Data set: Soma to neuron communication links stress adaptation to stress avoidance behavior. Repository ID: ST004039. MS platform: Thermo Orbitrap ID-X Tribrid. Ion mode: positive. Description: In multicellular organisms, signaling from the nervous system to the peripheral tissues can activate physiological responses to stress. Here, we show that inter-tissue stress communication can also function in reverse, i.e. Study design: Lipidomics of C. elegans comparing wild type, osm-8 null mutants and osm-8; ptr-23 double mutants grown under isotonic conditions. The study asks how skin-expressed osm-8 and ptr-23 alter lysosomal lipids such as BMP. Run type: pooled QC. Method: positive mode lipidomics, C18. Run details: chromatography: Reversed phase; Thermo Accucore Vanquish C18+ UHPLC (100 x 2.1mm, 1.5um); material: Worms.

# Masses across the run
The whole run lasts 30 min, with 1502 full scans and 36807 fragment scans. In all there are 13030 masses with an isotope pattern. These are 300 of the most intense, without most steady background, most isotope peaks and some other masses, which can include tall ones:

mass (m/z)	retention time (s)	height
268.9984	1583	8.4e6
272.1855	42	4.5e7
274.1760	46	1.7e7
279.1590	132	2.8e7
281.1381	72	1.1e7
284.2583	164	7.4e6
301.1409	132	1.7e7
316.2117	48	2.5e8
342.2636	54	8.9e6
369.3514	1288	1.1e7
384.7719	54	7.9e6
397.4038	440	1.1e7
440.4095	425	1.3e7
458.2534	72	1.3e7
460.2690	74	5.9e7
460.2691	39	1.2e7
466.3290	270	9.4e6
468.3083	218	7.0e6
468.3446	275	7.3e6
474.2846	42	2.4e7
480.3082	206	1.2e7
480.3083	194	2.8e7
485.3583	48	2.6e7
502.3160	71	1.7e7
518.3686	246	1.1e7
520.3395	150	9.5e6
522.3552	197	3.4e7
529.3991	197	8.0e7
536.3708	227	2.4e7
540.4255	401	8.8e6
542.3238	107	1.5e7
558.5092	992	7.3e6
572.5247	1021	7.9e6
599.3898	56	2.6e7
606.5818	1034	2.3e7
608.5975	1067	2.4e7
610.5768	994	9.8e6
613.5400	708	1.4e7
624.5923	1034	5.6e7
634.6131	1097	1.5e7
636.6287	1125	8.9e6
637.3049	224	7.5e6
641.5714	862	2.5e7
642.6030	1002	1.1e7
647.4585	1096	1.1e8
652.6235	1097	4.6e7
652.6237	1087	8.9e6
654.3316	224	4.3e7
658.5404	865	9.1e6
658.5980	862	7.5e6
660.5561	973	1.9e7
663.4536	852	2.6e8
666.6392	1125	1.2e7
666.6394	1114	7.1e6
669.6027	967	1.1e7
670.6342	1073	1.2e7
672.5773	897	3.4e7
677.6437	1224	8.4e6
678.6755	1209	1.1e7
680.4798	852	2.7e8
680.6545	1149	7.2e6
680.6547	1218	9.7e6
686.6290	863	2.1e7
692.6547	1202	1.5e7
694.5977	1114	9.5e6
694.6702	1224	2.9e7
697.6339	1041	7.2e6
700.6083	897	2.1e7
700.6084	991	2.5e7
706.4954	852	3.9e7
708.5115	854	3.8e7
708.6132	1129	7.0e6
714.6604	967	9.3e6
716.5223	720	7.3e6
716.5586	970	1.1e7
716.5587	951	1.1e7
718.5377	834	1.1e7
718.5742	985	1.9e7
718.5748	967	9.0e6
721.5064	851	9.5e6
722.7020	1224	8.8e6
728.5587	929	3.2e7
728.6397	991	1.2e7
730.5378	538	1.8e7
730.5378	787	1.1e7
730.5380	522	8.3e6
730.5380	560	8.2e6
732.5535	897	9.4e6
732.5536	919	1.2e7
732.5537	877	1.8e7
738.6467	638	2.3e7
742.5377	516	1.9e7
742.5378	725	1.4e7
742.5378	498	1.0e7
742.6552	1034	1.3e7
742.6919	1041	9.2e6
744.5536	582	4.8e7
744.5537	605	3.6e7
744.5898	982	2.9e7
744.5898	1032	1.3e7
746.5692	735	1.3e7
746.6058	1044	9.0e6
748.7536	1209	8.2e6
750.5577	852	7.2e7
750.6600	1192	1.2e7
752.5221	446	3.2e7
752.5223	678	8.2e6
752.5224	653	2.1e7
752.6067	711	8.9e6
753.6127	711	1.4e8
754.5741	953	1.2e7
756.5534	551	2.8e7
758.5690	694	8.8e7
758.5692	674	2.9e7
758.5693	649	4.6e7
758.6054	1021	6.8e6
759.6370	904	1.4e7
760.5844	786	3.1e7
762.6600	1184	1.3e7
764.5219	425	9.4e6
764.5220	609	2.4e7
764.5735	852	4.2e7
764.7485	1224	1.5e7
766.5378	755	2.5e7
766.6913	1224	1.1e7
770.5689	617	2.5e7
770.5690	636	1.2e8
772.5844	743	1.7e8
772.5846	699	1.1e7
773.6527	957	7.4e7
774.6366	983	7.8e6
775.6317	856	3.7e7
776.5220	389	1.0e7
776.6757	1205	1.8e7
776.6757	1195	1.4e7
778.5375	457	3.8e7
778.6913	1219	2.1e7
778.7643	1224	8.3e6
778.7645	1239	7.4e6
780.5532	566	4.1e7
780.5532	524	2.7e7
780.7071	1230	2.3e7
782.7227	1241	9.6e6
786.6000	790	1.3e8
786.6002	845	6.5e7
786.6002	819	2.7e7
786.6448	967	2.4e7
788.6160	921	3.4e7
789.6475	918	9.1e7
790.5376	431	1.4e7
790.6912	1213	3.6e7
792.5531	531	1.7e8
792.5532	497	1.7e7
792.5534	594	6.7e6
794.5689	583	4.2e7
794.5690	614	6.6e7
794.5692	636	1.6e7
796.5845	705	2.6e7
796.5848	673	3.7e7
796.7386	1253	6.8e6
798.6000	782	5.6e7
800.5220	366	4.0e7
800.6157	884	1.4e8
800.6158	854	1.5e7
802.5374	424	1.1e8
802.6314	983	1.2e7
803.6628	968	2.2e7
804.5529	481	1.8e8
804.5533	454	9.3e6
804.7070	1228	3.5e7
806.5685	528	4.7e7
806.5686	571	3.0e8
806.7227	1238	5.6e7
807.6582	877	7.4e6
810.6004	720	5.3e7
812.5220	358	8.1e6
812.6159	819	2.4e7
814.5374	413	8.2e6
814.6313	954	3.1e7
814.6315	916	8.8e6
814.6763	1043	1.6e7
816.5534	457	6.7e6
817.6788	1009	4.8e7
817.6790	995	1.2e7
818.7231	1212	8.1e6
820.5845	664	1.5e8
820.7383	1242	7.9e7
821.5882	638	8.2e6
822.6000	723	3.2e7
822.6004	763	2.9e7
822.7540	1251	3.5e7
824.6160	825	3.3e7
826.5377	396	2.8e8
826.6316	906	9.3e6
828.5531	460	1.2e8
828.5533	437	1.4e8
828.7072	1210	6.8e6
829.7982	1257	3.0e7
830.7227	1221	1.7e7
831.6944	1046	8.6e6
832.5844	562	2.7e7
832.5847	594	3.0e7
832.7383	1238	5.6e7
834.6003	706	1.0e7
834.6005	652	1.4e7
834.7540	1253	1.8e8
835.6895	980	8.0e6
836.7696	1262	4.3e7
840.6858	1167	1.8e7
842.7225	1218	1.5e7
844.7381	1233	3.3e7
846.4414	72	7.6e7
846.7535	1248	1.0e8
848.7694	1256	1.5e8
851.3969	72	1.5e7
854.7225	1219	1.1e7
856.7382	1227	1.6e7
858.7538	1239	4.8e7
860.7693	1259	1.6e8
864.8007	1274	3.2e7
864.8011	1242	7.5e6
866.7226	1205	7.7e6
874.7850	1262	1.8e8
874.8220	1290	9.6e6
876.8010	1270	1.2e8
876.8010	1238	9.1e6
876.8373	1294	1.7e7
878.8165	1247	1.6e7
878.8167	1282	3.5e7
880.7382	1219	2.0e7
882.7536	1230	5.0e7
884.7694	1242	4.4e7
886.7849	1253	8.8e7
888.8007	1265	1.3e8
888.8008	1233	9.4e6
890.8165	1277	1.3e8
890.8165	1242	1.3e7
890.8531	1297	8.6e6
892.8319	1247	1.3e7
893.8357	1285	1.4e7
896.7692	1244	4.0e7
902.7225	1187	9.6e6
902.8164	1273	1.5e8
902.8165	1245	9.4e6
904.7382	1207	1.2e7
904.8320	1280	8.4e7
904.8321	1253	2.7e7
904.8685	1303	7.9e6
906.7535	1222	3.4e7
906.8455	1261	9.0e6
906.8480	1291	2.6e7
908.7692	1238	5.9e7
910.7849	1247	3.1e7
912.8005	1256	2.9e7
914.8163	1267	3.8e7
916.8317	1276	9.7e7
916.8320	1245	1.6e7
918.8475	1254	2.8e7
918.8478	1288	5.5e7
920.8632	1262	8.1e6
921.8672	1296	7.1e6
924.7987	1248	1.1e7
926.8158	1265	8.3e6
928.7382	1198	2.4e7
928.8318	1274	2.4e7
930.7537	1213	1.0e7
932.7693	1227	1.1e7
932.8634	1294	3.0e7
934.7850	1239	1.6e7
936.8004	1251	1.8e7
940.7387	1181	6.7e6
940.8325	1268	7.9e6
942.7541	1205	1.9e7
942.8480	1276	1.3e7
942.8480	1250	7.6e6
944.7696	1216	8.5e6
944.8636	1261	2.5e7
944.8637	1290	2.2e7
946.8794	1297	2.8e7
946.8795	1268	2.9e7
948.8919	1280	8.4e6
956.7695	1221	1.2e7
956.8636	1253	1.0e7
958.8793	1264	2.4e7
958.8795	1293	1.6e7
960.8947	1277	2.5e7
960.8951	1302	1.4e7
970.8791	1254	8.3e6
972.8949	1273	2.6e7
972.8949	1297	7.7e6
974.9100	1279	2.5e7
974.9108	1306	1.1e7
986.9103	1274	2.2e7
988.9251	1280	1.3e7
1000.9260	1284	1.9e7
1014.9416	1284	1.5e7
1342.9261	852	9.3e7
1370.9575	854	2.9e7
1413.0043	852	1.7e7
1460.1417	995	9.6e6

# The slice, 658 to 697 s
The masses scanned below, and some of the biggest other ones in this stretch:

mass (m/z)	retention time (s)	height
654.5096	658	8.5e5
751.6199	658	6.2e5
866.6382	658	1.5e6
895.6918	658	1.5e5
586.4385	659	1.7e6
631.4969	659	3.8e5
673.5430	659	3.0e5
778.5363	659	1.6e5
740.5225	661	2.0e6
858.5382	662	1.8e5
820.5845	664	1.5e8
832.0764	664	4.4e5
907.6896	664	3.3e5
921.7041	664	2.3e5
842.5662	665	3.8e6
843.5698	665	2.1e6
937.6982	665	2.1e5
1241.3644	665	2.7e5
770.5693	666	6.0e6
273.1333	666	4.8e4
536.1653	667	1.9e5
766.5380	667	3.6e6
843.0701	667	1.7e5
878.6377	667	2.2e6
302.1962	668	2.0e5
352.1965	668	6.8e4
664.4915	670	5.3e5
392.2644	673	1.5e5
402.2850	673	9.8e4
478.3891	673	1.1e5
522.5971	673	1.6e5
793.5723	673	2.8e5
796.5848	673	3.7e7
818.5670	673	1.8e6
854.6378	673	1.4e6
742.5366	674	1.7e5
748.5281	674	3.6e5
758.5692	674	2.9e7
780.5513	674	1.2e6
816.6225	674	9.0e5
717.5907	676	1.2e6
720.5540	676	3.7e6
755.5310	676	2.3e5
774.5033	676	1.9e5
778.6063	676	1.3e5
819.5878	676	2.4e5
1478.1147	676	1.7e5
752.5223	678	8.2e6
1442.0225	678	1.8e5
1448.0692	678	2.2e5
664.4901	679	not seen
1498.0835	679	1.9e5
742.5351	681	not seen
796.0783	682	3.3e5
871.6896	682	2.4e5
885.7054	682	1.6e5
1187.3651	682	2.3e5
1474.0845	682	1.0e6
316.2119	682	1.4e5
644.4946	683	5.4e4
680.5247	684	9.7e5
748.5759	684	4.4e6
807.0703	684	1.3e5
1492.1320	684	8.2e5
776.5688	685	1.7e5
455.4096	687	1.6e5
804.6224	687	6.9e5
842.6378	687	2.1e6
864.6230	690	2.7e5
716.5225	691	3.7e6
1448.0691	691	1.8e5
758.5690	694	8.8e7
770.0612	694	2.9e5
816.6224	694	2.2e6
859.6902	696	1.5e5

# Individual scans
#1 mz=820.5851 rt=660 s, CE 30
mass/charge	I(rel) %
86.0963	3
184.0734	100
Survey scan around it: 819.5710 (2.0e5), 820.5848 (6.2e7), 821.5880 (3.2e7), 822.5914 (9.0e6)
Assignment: C47H83NO8P+; most likely C47H82NO8P as [M+H]+. No structure assigned. Likely class: Glycerophospholipids.
Fragment ions:
- 184.0734 C5H15NO4P+

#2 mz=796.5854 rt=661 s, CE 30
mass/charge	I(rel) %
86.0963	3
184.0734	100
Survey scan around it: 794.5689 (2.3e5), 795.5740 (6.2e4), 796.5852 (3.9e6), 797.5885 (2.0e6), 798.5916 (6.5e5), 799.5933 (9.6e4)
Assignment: Ion formula probably C45H83NO8P+.
Fragment ions:
- 184.0734 C5H15NO4P+

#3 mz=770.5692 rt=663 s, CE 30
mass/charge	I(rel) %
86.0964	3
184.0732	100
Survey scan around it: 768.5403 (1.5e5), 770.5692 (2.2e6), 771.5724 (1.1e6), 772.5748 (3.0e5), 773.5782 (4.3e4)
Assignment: C43H81NO8P+; most likely C43H80NO8P as [M+H]+. No structure assigned. Likely class: Glycerophospholipids.
Fragment ions:
- 184.0732 C5H15NO4P+

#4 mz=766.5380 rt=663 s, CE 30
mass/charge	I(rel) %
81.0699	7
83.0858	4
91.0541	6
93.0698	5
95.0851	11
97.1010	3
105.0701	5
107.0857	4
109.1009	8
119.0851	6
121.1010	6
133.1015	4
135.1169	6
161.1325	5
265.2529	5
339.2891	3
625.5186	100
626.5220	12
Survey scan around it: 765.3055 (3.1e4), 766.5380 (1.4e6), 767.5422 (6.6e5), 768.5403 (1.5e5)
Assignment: [M+H]+ of PE 38:5, C43H76NO8P (rule-based lipid annotation). Sum composition; the individual chains are not resolved.
Fragment ions:
- 625.5186 C41H69O4+
- 265.2529 C18H33O+
- 161.1325 C12H17+
- 135.1169 C10H15+
- 133.1015 C10H13+
- 121.1010 C9H13+
- 119.0851 C9H11+
- 109.1009 C8H13+
- 105.0701 C8H9+
- 95.0851 C7H11+
- 93.0698 C7H9+
- 91.0541 C7H7+
- 81.0699 C6H9+

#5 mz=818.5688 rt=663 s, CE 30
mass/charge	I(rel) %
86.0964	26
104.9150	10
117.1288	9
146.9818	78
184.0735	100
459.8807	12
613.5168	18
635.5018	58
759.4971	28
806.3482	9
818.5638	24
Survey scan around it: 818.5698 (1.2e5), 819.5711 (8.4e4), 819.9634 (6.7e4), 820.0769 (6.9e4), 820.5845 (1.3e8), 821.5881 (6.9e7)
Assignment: The ion is C45H82NNaO8P+. Likely class: Glycerophospholipids.
Fragment ions:
- 818.5638 C45H82NNaO8P+ precursor
- 635.5018 C42H67O4+
- 146.9818 C2H5NaO4P+
- 86.0964 C5H12N+

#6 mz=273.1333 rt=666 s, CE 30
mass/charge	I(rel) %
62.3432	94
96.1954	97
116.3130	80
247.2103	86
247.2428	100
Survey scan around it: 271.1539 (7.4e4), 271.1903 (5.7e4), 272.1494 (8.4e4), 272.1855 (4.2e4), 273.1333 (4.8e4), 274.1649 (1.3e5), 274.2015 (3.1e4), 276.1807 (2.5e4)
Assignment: Ion formula probably C13H21O6+. This ion alone may not settle the call. Much of the strong signal is not assigned to this ion.

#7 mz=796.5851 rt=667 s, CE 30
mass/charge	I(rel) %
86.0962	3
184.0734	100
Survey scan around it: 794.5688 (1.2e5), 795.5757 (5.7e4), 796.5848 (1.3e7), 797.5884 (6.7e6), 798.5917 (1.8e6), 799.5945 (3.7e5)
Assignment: Ion formula probably C45H83NO8P+.
Fragment ions:
- 184.0734 C5H15NO4P+

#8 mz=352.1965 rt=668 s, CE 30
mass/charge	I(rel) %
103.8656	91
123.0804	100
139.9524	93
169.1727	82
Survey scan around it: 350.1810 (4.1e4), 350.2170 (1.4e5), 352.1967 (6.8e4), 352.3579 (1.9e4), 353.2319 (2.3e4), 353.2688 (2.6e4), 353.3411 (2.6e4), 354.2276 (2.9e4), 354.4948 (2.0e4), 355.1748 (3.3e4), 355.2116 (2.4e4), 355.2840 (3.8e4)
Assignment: Ion formula probably C15H30NO8+. This ion alone may not settle the call. Much of the strong signal is not assigned to this ion.

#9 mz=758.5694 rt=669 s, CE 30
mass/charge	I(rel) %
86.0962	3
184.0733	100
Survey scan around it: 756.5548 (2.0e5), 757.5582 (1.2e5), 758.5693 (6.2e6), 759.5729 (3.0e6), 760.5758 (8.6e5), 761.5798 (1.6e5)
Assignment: Lipid PC 34:2 (C42H80NO8P, [M+H]+); chains and positions are not fixed.
Fragment ions:
- 184.0733 C5H15NO4P+

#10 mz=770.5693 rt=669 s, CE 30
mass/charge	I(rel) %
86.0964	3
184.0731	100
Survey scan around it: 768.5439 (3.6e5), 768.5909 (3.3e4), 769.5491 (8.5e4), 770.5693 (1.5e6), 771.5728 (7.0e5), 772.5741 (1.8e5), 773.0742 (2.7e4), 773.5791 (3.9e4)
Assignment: C43H81NO8P+; most likely C43H80NO8P as [M+H]+. No structure assigned. Likely class: Glycerophospholipids.
Fragment ions:
- 184.0731 C5H15NO4P+

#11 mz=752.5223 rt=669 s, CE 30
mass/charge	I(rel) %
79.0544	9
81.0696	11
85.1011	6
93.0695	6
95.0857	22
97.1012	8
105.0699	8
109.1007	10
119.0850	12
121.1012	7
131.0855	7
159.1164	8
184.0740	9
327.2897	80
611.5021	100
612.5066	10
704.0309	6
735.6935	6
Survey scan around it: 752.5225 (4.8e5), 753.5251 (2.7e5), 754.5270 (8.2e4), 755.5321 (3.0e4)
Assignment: The ion is C42H75NO8P+. Likely class: Glycerophospholipids.
Fragment ions:
- 611.5021 C40H67O4+
- 327.2897 C20H39O3+
- 159.1164 C12H15+
- 131.0855 C10H11+
- 121.1012 C9H13+
- 119.0850 C9H11+
- 109.1007 C8H13+
- 105.0699 C8H9+
- 97.1012 C7H13+
- 95.0857 C7H11+
- 93.0695 C7H9+
- 85.1011 C6H13+
- 81.0696 C6H9+
- 79.0544 C6H7+

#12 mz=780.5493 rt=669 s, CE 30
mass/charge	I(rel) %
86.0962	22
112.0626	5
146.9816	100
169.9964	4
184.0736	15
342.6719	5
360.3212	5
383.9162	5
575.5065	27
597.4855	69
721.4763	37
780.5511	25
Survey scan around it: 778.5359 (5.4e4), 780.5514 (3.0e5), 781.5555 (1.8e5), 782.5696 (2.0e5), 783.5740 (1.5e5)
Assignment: C42H80NNaO8P+; most likely C42H80NO8P as [M+Na]+. No structure assigned. Likely class: Glycerophospholipids.
Fragment ions:
- 780.5511 C42H80NNaO8P+ precursor
- 721.4763 C39H71NaO8P+
- 575.5065 C40H65NO+•
- 146.9816 C2H5NaO4P+
- 86.0962 C5H12N+

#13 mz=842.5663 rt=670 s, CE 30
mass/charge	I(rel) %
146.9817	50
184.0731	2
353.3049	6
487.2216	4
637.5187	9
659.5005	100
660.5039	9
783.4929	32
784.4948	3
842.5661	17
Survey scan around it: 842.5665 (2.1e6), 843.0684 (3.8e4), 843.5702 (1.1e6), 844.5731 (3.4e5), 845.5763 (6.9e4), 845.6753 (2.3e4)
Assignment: Appears at about the same time as scan 1, and together they fit one molecule, C47H82NO8P, as [M+H]+ there and [M+Na]+ here. The ion is then C47H82NNaO8P+.
Fragment ions:
- 842.5661 C47H82NNaO8P+ precursor
- 783.4929 C44H73NaO8P+
- 637.5187 C42H69O4+
- 487.2216 C25H37NaO6P+
- 353.3049 C22H41O3+
- 146.9817 C2H5NaO4P+

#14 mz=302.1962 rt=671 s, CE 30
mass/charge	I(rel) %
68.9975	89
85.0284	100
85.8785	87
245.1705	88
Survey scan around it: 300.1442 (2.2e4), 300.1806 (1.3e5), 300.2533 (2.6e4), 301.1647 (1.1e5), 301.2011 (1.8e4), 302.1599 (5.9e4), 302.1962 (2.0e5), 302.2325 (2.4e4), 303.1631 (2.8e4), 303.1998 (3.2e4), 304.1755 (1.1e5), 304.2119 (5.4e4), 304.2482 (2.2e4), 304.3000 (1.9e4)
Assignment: The ion is C15H28NO5+.
Fragment ions:
- 85.0284 C4H5O2+
- 68.9975 C3HO2+

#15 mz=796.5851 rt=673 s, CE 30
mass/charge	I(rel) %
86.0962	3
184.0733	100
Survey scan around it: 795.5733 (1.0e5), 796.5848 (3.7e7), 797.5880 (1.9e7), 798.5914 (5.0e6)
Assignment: C45H83NO8P+; most likely C45H82NO8P as [M+H]+. No structure assigned. Likely class: Glycerophospholipids.
Fragment ions:
- 184.0733 C5H15NO4P+

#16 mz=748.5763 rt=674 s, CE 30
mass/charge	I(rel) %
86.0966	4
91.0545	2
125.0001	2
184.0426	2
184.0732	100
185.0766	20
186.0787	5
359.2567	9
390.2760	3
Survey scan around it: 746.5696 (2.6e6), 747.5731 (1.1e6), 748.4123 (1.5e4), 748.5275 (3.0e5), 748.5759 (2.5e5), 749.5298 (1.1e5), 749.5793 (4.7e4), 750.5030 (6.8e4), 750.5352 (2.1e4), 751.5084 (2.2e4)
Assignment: Likely the lipid PC 33:1 (C41H80NO8P, [M+H]+). What was isolated is the M+2 isotope of that ion. The spectrum may be mixed.

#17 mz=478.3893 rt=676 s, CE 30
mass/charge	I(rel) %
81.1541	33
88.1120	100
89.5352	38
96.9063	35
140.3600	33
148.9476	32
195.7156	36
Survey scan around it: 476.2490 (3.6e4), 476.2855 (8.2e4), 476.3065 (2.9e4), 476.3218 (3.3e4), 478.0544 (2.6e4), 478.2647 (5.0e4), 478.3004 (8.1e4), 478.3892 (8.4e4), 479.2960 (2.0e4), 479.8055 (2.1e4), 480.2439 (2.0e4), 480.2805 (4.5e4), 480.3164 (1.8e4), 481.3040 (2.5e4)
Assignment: Ion formula probably C29H52NO4+. Much of the strong signal is not assigned to this ion. The spectrum may be mixed.

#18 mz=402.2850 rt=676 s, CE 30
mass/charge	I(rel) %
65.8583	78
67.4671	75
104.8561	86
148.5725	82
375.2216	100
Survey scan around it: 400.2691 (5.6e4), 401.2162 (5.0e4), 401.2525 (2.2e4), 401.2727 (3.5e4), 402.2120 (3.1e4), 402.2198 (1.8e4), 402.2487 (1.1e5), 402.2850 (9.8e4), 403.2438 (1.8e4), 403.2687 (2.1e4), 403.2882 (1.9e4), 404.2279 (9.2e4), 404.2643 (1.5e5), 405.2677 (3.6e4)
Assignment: Ion formula probably C21H40NO6+. This scan alone may not settle the call. Much of the strong signal is not assigned to this ion. The spectrum may be mixed.

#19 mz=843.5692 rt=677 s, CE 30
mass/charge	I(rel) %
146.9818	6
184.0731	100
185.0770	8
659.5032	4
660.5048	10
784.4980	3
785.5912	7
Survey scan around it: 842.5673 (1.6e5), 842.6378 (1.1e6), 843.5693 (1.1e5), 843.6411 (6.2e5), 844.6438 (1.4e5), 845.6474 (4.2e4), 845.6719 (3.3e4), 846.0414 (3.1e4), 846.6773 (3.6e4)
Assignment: Ion formula probably C47H82NNaO8P+. Likely class: Glycerophospholipids. What was isolated is the M+1 isotope of that ion. The spectrum may be mixed.

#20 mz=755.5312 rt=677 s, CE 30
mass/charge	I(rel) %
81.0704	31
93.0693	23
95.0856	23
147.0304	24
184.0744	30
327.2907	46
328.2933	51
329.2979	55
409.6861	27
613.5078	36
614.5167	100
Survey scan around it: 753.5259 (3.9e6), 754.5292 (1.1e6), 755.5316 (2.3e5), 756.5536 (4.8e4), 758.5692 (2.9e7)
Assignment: Fragments with one fitting formula: 95.0856 C7H11+, 93.0693 C7H9+. No confident formula. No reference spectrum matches.

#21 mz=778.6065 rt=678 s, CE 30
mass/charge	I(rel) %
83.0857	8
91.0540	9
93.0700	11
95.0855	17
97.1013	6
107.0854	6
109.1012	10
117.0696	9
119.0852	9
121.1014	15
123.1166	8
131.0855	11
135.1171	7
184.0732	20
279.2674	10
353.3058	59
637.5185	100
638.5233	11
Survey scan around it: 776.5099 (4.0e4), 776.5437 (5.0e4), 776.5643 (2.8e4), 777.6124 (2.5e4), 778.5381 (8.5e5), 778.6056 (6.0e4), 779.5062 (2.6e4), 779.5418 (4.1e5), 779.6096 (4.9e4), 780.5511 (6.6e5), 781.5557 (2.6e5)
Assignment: Fragments with one fitting formula: 131.0855 C10H11+, 123.1166 C9H15+, 121.1014 C9H13+, 119.0852 C9H11+, 117.0696 C9H9+, 109.1012 C8H13+, 107.0854 C8H11+, 97.1013 C7H13+, 95.0855 C7H11+, 93.0700 C7H9+, 91.0540 C7H7+, 83.0857 C6H11+. No confident formula. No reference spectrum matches. The spectrum may be mixed.

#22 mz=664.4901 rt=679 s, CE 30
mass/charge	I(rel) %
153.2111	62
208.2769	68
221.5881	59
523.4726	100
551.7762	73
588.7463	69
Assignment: Ion formula probably C35H71NO8P+. Much of the strong signal is not assigned to this ion.

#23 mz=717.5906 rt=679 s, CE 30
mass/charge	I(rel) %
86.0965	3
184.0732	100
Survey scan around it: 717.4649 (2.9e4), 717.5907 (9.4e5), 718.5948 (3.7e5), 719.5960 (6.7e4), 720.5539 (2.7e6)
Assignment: Likely the lipid SM 35:1;O2 (C40H81N2O6P, [M+H]+).
Fragment ions:
- 184.0732 C5H15NO4P+

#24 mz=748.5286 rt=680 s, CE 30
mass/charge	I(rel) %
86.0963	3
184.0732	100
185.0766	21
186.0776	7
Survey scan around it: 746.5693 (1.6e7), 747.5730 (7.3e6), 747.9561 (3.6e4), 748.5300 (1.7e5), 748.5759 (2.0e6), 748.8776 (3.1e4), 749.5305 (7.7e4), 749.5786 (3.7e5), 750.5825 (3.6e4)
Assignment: Ion formula probably C43H75NO7P+. The spectrum may be mixed.
Fragment ions:
- 184.0732 C5H15NO4P+

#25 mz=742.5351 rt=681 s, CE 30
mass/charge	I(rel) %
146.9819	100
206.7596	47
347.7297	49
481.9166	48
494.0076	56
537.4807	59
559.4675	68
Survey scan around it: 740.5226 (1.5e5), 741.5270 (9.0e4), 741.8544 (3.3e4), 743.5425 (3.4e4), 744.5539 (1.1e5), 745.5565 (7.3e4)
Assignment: The ion is C39H78NNaO8P+. This ion alone may not settle the call.

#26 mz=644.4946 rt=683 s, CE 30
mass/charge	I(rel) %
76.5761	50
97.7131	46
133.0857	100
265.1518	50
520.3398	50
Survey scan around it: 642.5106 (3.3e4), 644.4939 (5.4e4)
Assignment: Ion formula probably C32H70NO11+. Likely class: Organooxygen compounds. This scan alone may not settle the call.
Fragment ions:
- 133.0857 C6H13O3+

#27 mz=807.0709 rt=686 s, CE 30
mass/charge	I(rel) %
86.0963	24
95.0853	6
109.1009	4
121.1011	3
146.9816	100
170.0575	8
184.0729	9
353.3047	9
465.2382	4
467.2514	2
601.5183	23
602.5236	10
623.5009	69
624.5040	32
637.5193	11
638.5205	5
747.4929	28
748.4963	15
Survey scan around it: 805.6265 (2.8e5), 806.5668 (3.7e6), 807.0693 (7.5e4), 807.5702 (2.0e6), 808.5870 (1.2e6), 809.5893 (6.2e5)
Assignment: Fragments with one fitting formula: 95.0853 C7H11+, 86.0963 C5H12N+. No confident formula. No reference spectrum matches. The spectrum may be mixed.

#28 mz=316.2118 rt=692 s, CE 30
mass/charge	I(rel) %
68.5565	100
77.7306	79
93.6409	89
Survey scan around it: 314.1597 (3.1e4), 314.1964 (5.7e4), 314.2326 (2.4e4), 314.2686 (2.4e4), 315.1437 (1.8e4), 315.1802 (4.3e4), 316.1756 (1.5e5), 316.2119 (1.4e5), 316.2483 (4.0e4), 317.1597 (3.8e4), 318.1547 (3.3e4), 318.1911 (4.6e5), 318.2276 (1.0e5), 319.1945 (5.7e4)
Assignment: Ion formula probably C16H30NO5+. This scan alone may not settle the call. Much of the strong signal is not assigned to this ion. The spectrum may be mixed.

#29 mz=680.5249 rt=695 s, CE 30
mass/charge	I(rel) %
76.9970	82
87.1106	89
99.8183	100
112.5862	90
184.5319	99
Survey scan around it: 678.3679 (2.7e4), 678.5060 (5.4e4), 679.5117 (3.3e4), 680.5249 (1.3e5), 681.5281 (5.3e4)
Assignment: Ion formula probably C43H70NO5+. This scan alone may not settle the call. Much of the strong signal is not assigned to this ion.

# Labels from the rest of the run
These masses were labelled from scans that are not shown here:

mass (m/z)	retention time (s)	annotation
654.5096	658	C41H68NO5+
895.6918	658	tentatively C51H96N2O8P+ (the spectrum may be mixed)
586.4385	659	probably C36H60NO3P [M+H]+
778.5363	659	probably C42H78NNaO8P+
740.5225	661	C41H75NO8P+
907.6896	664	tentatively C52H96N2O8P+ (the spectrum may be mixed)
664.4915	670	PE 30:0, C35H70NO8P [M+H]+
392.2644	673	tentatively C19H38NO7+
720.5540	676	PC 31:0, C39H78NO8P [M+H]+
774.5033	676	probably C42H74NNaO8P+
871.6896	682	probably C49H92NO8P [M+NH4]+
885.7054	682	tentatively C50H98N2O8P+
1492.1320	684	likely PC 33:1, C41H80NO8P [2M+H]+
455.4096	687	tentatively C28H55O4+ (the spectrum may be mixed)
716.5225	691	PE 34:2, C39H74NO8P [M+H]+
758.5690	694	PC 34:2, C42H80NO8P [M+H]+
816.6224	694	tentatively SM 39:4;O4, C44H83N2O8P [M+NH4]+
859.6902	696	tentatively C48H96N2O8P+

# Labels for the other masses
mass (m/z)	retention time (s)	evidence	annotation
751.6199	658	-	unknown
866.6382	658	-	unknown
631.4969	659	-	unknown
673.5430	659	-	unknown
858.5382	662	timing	probably [M+K]+ of the molecule that gives 820.5845 (C47H82NO8P)
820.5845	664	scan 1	probably C47H82NO8P [M+H]+
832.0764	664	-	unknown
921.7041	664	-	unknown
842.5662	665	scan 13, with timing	probably [M+Na]+ of the molecule that gives 820.5845 (C47H82NO8P)
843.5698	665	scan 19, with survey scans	probably an isotope peak of 842.5662
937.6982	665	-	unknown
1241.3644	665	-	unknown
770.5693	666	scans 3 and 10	probably C43H80NO8P [M+H]+
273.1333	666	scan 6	tentatively C13H21O6+ (the spectrum may be mixed)
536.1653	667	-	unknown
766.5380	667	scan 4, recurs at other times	PE 38:5, C43H76NO8P [M+H]+ (perhaps background, or a peak's tail)
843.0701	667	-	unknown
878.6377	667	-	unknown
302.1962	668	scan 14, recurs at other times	C15H28NO5+ (perhaps background, or a peak's tail)
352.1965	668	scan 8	tentatively C15H30NO8+ (the spectrum may be mixed)
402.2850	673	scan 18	tentatively C21H40NO6+ (the spectrum may be mixed)
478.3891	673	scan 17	tentatively C29H52NO4+ (the spectrum may be mixed)
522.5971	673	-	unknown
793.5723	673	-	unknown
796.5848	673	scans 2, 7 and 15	probably C45H82NO8P [M+H]+
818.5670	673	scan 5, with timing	probably [M+Na]+ of the molecule that gives 796.5848 (C45H82NO8P)
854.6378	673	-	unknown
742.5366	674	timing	probably [M+Na]+ of the molecule that gives 720.5540 (PC 31:0)
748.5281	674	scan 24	tentatively C43H75NO7P+ (the spectrum may be mixed)
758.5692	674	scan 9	PC 34:2, C42H80NO8P [M+H]+
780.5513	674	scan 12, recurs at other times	probably C42H80NO8P [M+Na]+ (perhaps background, or a peak's tail)
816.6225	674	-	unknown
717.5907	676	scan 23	likely SM 35:1;O2, C40H81N2O6P [M+H]+
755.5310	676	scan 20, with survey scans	probably an isotope peak of 752.5223
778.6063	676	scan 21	unknown
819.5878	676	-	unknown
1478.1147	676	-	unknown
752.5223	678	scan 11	C42H75NO8P+
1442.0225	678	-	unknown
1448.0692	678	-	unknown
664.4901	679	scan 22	tentatively C35H71NO8P+ (the spectrum may be mixed) (not in the survey scan, so doubtful)
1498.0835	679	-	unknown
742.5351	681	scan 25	probably C39H78NNaO8P+ (not in the survey scan, so doubtful)
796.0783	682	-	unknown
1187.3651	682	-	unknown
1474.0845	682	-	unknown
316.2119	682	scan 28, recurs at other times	tentatively C16H30NO5+ (the spectrum may be mixed) (perhaps background, or a peak's tail)
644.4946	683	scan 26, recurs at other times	tentatively C32H70NO11+ (perhaps background, or a peak's tail)
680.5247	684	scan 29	tentatively C43H70NO5+ (the spectrum may be mixed)
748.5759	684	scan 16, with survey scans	probably an isotope peak of 746.5695
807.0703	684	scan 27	unknown
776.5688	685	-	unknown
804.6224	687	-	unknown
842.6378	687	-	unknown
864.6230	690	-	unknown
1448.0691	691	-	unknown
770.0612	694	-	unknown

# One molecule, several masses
- At 664 s, 3 masses probably come from one molecule, C47H82NO8P: 820.5845 [M+H]+, 842.5662 [M+Na]+ and 858.5382 [M+K]+.
- At 673 s, 2 masses probably come from one molecule, C45H82NO8P: 796.5848 [M+H]+ and 818.5670 [M+Na]+.
- At 676 s, 2 masses probably come from one molecule, PC 31:0 (C39H78NO8P): 720.5540 [M+H]+ and 742.5366 [M+Na]+.